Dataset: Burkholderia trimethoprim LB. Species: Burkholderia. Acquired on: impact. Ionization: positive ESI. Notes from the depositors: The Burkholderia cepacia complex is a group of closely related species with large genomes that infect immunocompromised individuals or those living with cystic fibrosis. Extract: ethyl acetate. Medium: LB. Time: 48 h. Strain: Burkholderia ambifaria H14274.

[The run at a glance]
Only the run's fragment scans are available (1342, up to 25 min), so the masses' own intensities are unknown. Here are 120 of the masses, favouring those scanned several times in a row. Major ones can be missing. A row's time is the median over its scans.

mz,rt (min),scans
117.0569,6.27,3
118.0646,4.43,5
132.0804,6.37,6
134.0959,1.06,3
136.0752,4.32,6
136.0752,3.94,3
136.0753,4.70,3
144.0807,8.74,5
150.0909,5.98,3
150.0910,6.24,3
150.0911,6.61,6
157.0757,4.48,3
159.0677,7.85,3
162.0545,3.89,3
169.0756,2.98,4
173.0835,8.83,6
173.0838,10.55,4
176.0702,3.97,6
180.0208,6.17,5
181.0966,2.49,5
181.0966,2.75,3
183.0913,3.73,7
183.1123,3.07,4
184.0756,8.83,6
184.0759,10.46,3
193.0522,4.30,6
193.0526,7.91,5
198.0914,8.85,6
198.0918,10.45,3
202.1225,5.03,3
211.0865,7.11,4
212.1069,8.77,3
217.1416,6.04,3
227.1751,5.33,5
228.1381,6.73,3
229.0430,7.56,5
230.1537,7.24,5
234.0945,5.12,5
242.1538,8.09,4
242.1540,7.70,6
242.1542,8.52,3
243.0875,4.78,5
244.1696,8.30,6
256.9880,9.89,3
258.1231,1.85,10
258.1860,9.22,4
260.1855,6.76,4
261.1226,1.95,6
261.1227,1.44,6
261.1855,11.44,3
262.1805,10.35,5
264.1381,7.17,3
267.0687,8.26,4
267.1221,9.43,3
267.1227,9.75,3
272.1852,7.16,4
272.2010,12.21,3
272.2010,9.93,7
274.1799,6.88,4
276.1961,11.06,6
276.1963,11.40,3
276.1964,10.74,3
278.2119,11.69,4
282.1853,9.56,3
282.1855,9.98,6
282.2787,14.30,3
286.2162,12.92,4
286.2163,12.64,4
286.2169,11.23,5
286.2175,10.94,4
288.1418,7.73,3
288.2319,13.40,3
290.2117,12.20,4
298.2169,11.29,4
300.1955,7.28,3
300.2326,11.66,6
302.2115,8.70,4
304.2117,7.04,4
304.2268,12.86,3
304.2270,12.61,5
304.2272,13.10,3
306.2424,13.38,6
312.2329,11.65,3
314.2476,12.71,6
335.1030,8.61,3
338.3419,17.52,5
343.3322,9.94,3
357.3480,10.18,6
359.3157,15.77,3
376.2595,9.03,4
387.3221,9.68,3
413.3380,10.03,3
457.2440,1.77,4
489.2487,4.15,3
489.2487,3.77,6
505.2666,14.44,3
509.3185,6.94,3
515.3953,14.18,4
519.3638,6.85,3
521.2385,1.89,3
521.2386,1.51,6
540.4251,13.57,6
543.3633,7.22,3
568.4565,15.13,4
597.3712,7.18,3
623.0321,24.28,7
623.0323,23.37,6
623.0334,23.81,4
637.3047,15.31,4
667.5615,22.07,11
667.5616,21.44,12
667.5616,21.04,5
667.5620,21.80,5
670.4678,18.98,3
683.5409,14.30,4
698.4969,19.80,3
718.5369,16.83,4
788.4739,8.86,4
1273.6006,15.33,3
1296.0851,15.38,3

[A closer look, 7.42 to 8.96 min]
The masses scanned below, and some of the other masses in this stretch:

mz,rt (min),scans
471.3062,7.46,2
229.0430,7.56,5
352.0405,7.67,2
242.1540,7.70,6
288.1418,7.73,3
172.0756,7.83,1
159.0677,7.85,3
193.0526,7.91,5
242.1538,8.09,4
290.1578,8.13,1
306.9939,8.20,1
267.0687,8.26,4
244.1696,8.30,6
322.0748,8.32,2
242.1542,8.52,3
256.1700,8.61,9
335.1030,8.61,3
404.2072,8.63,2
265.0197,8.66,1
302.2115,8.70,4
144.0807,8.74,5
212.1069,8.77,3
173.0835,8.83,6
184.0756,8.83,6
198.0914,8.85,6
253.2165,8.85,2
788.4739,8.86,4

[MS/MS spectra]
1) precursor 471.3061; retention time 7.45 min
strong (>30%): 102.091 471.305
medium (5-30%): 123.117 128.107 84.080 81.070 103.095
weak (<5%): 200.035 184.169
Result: Best ion formula, uncertain: C24H43N2O7+.
Assigned peaks: m/z 81.070 C6H9+; m/z 84.080 C5H10N+; m/z 102.091 C5H12NO+; m/z 123.117 C9H15+; m/z 128.107 C7H14NO+; m/z 200.035 C11H6NO3+; m/z 471.305 C24H43N2O7+ precursor

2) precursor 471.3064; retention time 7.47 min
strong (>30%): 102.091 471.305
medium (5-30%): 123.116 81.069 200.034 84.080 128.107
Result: Best ion formula, uncertain: C24H43N2O7+.
Assigned peaks: m/z 81.069 C6H9+; m/z 84.080 C5H10N+; m/z 102.091 C5H12NO+; m/z 123.116 C9H15+; m/z 128.107 C7H14NO+; m/z 200.034 C11H6NO3+; m/z 471.305 C24H43N2O7+ precursor

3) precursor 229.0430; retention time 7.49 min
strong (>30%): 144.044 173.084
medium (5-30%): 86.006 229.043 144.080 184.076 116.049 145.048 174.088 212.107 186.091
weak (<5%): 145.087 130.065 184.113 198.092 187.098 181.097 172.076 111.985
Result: Likely Indothiazinone, O=C(c1nccs1)c1c[nH]c2ccccc12 (C12H8N2OS, [M+H]+). Likely class: Indoles and derivatives. A better scan would help confirm this.
Assigned peaks: m/z 86.006 C3H4NS+; m/z 116.049 C8H6N+; m/z 144.044 C9H6NO+; m/z 229.043 C12H9N2OS+ precursor
Ranked candidates for C12H8N2OS [M+H]+: Indothiazinone, O=C(c1nccs1)c1c[nH]c2ccccc12: 76%; something else: 24%

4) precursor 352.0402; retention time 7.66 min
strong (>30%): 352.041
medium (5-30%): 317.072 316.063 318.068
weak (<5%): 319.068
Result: Likely formula C19H11Cl2N3 ([M+H]+, ion C19H12Cl2N3+).
Assigned peaks: m/z 316.063 C19H11ClN3+; m/z 317.072 C19H12ClN3+•; m/z 352.041 C19H12Cl2N3+ precursor
Ranked candidates for C19H11Cl2N3 [M+H]+: Cc1cc(-c2ccc(Cl)c(Cl)c2)n2c(nc3ccccc32)c1C#N: 9%; Clc1ccc2[nH]cc(-c3nccc4c3[nH]c3ccc(Cl)cc34)c2c1 (in silico): 9%; Clc1ccc2c(-c3nccc4c3[nH]c3ccc(Cl)cc34)c[nH]c2c1 (in silico): 5%; something else: 77%

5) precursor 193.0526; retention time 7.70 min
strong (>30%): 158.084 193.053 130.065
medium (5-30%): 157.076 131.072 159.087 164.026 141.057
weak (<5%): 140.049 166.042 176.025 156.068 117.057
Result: Likely formula C10H9ClN2 ([M+H]+, ion C10H10ClN2+).
Assigned peaks: m/z 130.065 C9H8N+; m/z 131.072 C9H9N+•; m/z 157.076 C10H9N2+; m/z 158.084 C10H10N2+•; m/z 164.026 C9H7ClN+; m/z 166.042 C9H9ClN+; m/z 176.025 C10H7ClN+; m/z 193.053 C10H10ClN2+ precursor

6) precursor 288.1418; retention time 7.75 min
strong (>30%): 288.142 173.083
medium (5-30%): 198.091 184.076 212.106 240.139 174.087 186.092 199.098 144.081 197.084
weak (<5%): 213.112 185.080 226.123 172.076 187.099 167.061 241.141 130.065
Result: Precursor loses CH4S to 240.139. Tentative formulas, best first: C17H22NOS+, score 0.80. The first would be C17H21NOS as [M+H]+. Under C17H22NOS+: fragments: 240.139 C16H18NO+, 226.123 C15H16NO+, 212.106 C14H14NO+, 198.091 C13H12NO+, 186.092 C12H12NO+, 184.076 C12H10NO+, 172.076 C11H10NO+, 144.081 C10H10N+.

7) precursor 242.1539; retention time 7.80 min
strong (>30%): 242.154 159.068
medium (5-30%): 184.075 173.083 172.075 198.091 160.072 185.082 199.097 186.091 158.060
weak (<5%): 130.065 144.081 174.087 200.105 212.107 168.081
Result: Precursor loses C4H8 to 186.091. Tentative formulas, best first: C16H20NO+, score 0.90. The first would be C16H19NO as [M+H]+. Under C16H20NO+: fragment formulas: 198.091 C13H12NO+, 186.091 C12H12NO+, 184.075 C12H10NO+, 172.075 C11H10NO+, 158.060 C10H8NO+, 144.081 C10H10N+, 130.065 C9H8N+.

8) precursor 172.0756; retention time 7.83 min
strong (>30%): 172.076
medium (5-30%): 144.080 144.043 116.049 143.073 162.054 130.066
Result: Ion formula C11H10NO+; adduct and structure open.
Assigned peaks: m/z 116.049 C8H6N+; m/z 130.066 C9H8N+; m/z 143.073 C10H9N+•; m/z 144.043 C9H6NO+; m/z 144.080 C10H10N+; m/z 172.076 C11H10NO+ precursor

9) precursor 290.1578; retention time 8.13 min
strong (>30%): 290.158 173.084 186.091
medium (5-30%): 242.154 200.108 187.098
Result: Likely formula C17H23NOS ([M+H]+, ion C17H24NOS+). Likely class: Quinolines and derivatives.
Assigned peaks: m/z 173.084 C11H11NO+•; m/z 186.091 C12H12NO+; m/z 187.098 C12H13NO+•; m/z 200.108 C13H14NO+; m/z 242.154 C16H20NO+; m/z 290.158 C17H24NOS+ precursor
Ranked candidates for C17H23NOS [M+H]+: CSCCCCCCc1cc(=O)c2ccccc2n1C (in silico): 16%; CSCCCCCCc1[nH]c2ccccc2c(=O)c1C (in silico): 6%; something else: 78%

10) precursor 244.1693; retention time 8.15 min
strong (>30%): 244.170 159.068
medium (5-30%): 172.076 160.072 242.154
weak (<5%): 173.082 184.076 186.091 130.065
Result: Likely HHQ, CCCCCCCc1cc(=O)c2ccccc2[nH]1 or a close isomer (C16H21NO, [M+H]+). Likely class: Quinolines and derivatives.
Assigned peaks: m/z 159.068 C10H9NO+•; m/z 172.076 C11H10NO+; m/z 244.170 C16H22NO+ precursor
Ranked candidates for C16H21NO [M+H]+: HHQ, CCCCCCCc1cc(=O)c2ccccc2[nH]1: 49%; something else: 51%

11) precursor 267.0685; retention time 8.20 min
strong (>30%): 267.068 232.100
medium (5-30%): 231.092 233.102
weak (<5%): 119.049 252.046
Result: Likely formula C16H11ClN2 ([M+H]+, ion C16H12ClN2+).
Assigned peaks: m/z 231.092 C16H11N2+; m/z 232.100 C16H12N2+•; m/z 267.068 C16H12ClN2+ precursor

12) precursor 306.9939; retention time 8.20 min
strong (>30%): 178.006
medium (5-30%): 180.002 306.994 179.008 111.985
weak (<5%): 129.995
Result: Tentatively O=C(O)c1csc(C(=O)c2c[nH]c3ccc(Cl)cc23)n1 or a related isomer (C13H7ClN2O3S, [M+H]+).
Assigned peaks: m/z 111.985 C4H2NOS+; m/z 129.995 C4H4NO2S+; m/z 178.006 C9H5ClNO+; m/z 306.994 C13H8ClN2O3S+ precursor
Ranked candidates for C13H7ClN2O3S [M+H]+: O=C(O)c1csc(C(=O)c2c[nH]c3ccc(Cl)cc23)n1: 35%; O=C(O)c1csc(C(=O)c2c[nH]c3cccc(Cl)c23)n1 (in silico): 6%; O=C(O)c1csc(C(=O)c2c[nH]c3c(Cl)cccc23)n1 (in silico): 4%; something else: 55%

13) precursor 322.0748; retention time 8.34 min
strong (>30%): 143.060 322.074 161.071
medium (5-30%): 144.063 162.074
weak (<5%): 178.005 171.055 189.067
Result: Likely formula C18H12ClN3O ([M+H]+, ion C18H13ClN3O+).
Assigned peaks: m/z 143.060 C9H7N2+; m/z 161.071 C9H9N2O+; m/z 178.005 C9H5ClNO+; m/z 322.074 C18H13ClN3O+ precursor

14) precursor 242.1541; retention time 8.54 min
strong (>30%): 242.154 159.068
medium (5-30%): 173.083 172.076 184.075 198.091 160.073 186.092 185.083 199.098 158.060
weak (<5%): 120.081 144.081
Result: C16H19NO, seen as [M+H]+. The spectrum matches 2-(hept-2-en-1-yl)quinolin-4(1H)-one, CCCCC=CCc1cc(=O)c2ccccc2[nH]1 (MSI level 2). Regioisomers cannot be ruled out by MS2.
Assigned peaks: m/z 144.081 C10H10N+; m/z 158.060 C10H8NO+; m/z 159.068 C10H9NO+•; m/z 172.076 C11H10NO+; m/z 173.083 C11H11NO+•; m/z 184.075 C12H10NO+; m/z 186.092 C12H12NO+; m/z 198.091 C13H12NO+; m/z 242.154 C16H20NO+ precursor

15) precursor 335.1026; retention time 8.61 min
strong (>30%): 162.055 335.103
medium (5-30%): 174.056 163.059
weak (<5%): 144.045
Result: Likely formula C19H14N2O4 ([M+H]+, ion C19H15N2O4+).
Assigned peaks: m/z 162.055 C9H8NO2+; m/z 335.103 C19H15N2O4+ precursor
Ranked candidates for C19H14N2O4 [M+H]+: O=c1[nH]c2ccccc2c(O)c1Cc1c(O)c2ccccc2[nH]c1=O: 34%; something else: 66%

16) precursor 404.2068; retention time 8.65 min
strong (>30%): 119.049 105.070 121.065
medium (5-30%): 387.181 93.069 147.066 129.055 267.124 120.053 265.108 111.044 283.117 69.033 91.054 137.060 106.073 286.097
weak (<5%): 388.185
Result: Likely formula C22H26O6 ([M+NH4]+, ion C22H30NO6+).
Assigned peaks: m/z 69.033 C4H5O+; m/z 91.054 C7H7+; m/z 93.069 C7H9+; m/z 105.070 C8H9+; m/z 111.044 C6H7O2+; m/z 119.049 C8H7O+; m/z 121.065 C8H9O+; m/z 129.055 C6H9O3+; m/z 137.060 C8H9O2+; m/z 147.066 C6H11O4+; m/z 265.108 C14H17O5+; m/z 267.124 C14H19O5+; m/z 283.117 C14H19O6+; m/z 387.181 C22H27O6+
Ranked candidates for C22H26O6 [M+NH4]+: Cc1ccc(C2OC3COC(c4ccc(C)cc4)OC3C(C(O)CO)O2)cc1: 27%; Cc1ccc(C2OCC(C(O)C(O)C3COC(c4ccc(C)cc4)O3)O2)cc1: 7%; Cc1ccccc1C1OC2COC(c3ccccc3C)OC2C(C(O)CO)O1: 4%; Cc1ccc(C2OCC(C3OC(c4ccc(C)cc4)OC3C(O)CO)O2)cc1: 4%; Cc1cccc(C2OC3COC(c4cccc(C)c4)OC3C(C(O)CO)O2)c1: 3%; something else: 55%

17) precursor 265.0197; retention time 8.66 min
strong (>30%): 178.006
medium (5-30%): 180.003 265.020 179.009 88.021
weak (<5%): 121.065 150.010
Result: Tentative formulas, best first: C12H10ClN2OS+, score 0.85; C11H10N2O2PS+, score 0.11. The first would be C12H9ClN2OS as [M+H]+. Under C12H10ClN2OS+: fragment formulas: 178.006 C9H5ClNO+, 88.021 C3H6NS+.

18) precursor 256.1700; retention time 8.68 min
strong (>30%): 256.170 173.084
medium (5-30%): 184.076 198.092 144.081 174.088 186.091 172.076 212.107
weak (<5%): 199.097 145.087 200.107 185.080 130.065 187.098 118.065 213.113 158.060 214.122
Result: Tentative formulas, best first: C17H22NO+, score 0.86. The first would be C17H21NO as [M+H]+. Under C17H22NO+: fragment formulas: 212.107 C14H14NO+, 200.107 C13H14NO+, 198.092 C13H12NO+, 186.091 C12H12NO+, 184.076 C12H10NO+, 172.076 C11H10NO+, 144.081 C10H10N+, 130.065 C9H8N+.

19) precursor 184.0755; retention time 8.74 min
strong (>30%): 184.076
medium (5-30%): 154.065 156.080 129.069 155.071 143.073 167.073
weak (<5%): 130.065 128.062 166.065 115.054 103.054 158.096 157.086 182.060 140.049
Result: Ion formula C12H10NO+; adduct and structure open.
Assigned peaks: m/z 103.054 C8H7+; m/z 115.054 C9H7+; m/z 128.062 C10H8+•; m/z 129.069 C10H9+; m/z 130.065 C9H8N+; m/z 140.049 C10H6N+; m/z 143.073 C10H9N+•; m/z 154.065 C11H8N+; m/z 156.080 C11H10N+; m/z 166.065 C12H8N+; m/z 167.073 C12H9N+•; m/z 184.076 C12H10NO+ precursor

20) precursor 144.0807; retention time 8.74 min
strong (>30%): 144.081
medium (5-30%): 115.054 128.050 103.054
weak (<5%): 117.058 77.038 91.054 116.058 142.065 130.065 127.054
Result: Ion formula C10H10N+; adduct and structure open. Likely class: Indoles and derivatives.
Assigned peaks: m/z 77.038 C6H5+; m/z 91.054 C7H7+; m/z 103.054 C8H7+; m/z 115.054 C9H7+; m/z 117.058 C8H7N+•; m/z 127.054 C10H7+; m/z 128.050 C9H6N+; m/z 130.065 C9H8N+; m/z 144.081 C10H10N+ precursor

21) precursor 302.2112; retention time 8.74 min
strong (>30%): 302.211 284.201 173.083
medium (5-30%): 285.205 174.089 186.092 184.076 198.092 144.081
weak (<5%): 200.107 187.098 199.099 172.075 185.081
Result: Likely formula C19H27NO2 ([M+H]+, ion C19H28NO2+). Likely class: Quinolines and derivatives.
Assigned peaks: m/z 144.081 C10H10N+; m/z 173.083 C11H11NO+•; m/z 186.092 C12H12NO+; m/z 200.107 C13H14NO+; m/z 284.201 C19H26NO+; m/z 302.211 C19H28NO2+ precursor
Ranked candidates for C19H27NO2 [M+H]+: CCCCCCCCCc1c(C)c(O)c2ccccc2[n+]1[O-]: 26%; Cc1c(CCCCCCCCCO)[nH]c2ccccc2c1=O (in silico): 4%; something else: 70%

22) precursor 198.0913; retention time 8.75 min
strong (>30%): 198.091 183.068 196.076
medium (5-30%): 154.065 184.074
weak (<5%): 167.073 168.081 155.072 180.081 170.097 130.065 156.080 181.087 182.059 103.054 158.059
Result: Ion formula C13H12NO+; adduct and structure open.
Assigned peaks: m/z 130.065 C9H8N+; m/z 154.065 C11H8N+; m/z 156.080 C11H10N+; m/z 167.073 C12H9N+•; m/z 168.081 C12H10N+; m/z 170.097 C12H12N+; m/z 180.081 C13H10N+; m/z 183.068 C12H9NO+•; m/z 198.091 C13H12NO+ precursor

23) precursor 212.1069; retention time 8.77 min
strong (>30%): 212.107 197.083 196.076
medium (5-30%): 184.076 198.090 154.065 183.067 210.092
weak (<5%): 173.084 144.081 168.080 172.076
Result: Formula only (level 4): C14H13NO, [M+H]+.
Assigned peaks: m/z 144.081 C10H10N+; m/z 154.065 C11H8N+; m/z 168.080 C12H10N+; m/z 172.076 C11H10NO+; m/z 183.067 C12H9NO+•; m/z 184.076 C12H10NO+; m/z 196.076 C13H10NO+; m/z 197.083 C13H11NO+•; m/z 212.107 C14H14NO+ precursor

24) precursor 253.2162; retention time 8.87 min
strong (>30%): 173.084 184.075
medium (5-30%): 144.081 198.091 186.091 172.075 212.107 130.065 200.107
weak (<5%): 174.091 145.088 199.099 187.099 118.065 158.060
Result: Not annotated.

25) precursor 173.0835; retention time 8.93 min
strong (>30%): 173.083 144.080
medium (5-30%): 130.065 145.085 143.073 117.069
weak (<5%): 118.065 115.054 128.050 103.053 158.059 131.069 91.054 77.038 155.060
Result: Low-mass fragments fit 144.080 C10H10N+, 130.065 C9H8N+, 117.069 C9H9+. Commonly read as 130.065 (indole methylene), though other structures fit.

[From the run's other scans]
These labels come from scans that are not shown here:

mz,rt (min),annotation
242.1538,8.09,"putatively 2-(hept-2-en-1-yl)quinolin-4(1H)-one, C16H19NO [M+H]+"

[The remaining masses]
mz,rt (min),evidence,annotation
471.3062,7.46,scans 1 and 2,tentatively C24H43N2O7+
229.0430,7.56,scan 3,"likely Indothiazinone, C12H8N2OS [M+H]+"
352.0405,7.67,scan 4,probably C19H11Cl2N3 [M+H]+
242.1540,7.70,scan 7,not assigned
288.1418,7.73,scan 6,not assigned
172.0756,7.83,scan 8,C11H10NO+
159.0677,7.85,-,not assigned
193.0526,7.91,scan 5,probably C10H9ClN2 [M+H]+
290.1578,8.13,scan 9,probably C17H23NOS [M+H]+
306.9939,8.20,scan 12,"tentatively O=C(O)c1csc(C(=O)c2c[nH]c3ccc(Cl)cc23)n1 or an isomer, C13H7ClN2O3S [M+H]+"
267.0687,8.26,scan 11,probably C16H11ClN2 [M+H]+
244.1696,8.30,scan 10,"likely HHQ or an isomer, C16H21NO [M+H]+"
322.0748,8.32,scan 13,probably C18H12ClN3O [M+H]+
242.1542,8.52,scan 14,"putatively 2-(hept-2-en-1-yl)quinolin-4(1H)-one, C16H19NO [M+H]+"
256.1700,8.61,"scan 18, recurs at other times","not assigned (perhaps background, or a peak's tail)"
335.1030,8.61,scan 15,probably C19H14N2O4 [M+H]+
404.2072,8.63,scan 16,probably C22H26O6 [M+NH4]+
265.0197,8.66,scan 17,not assigned
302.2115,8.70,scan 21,probably C19H27NO2 [M+H]+
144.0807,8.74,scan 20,C10H10N+
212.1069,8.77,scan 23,probably C14H13NO [M+H]+
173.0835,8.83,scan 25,not assigned
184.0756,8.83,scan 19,C12H10NO+
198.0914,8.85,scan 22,C13H12NO+
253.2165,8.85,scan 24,not assigned
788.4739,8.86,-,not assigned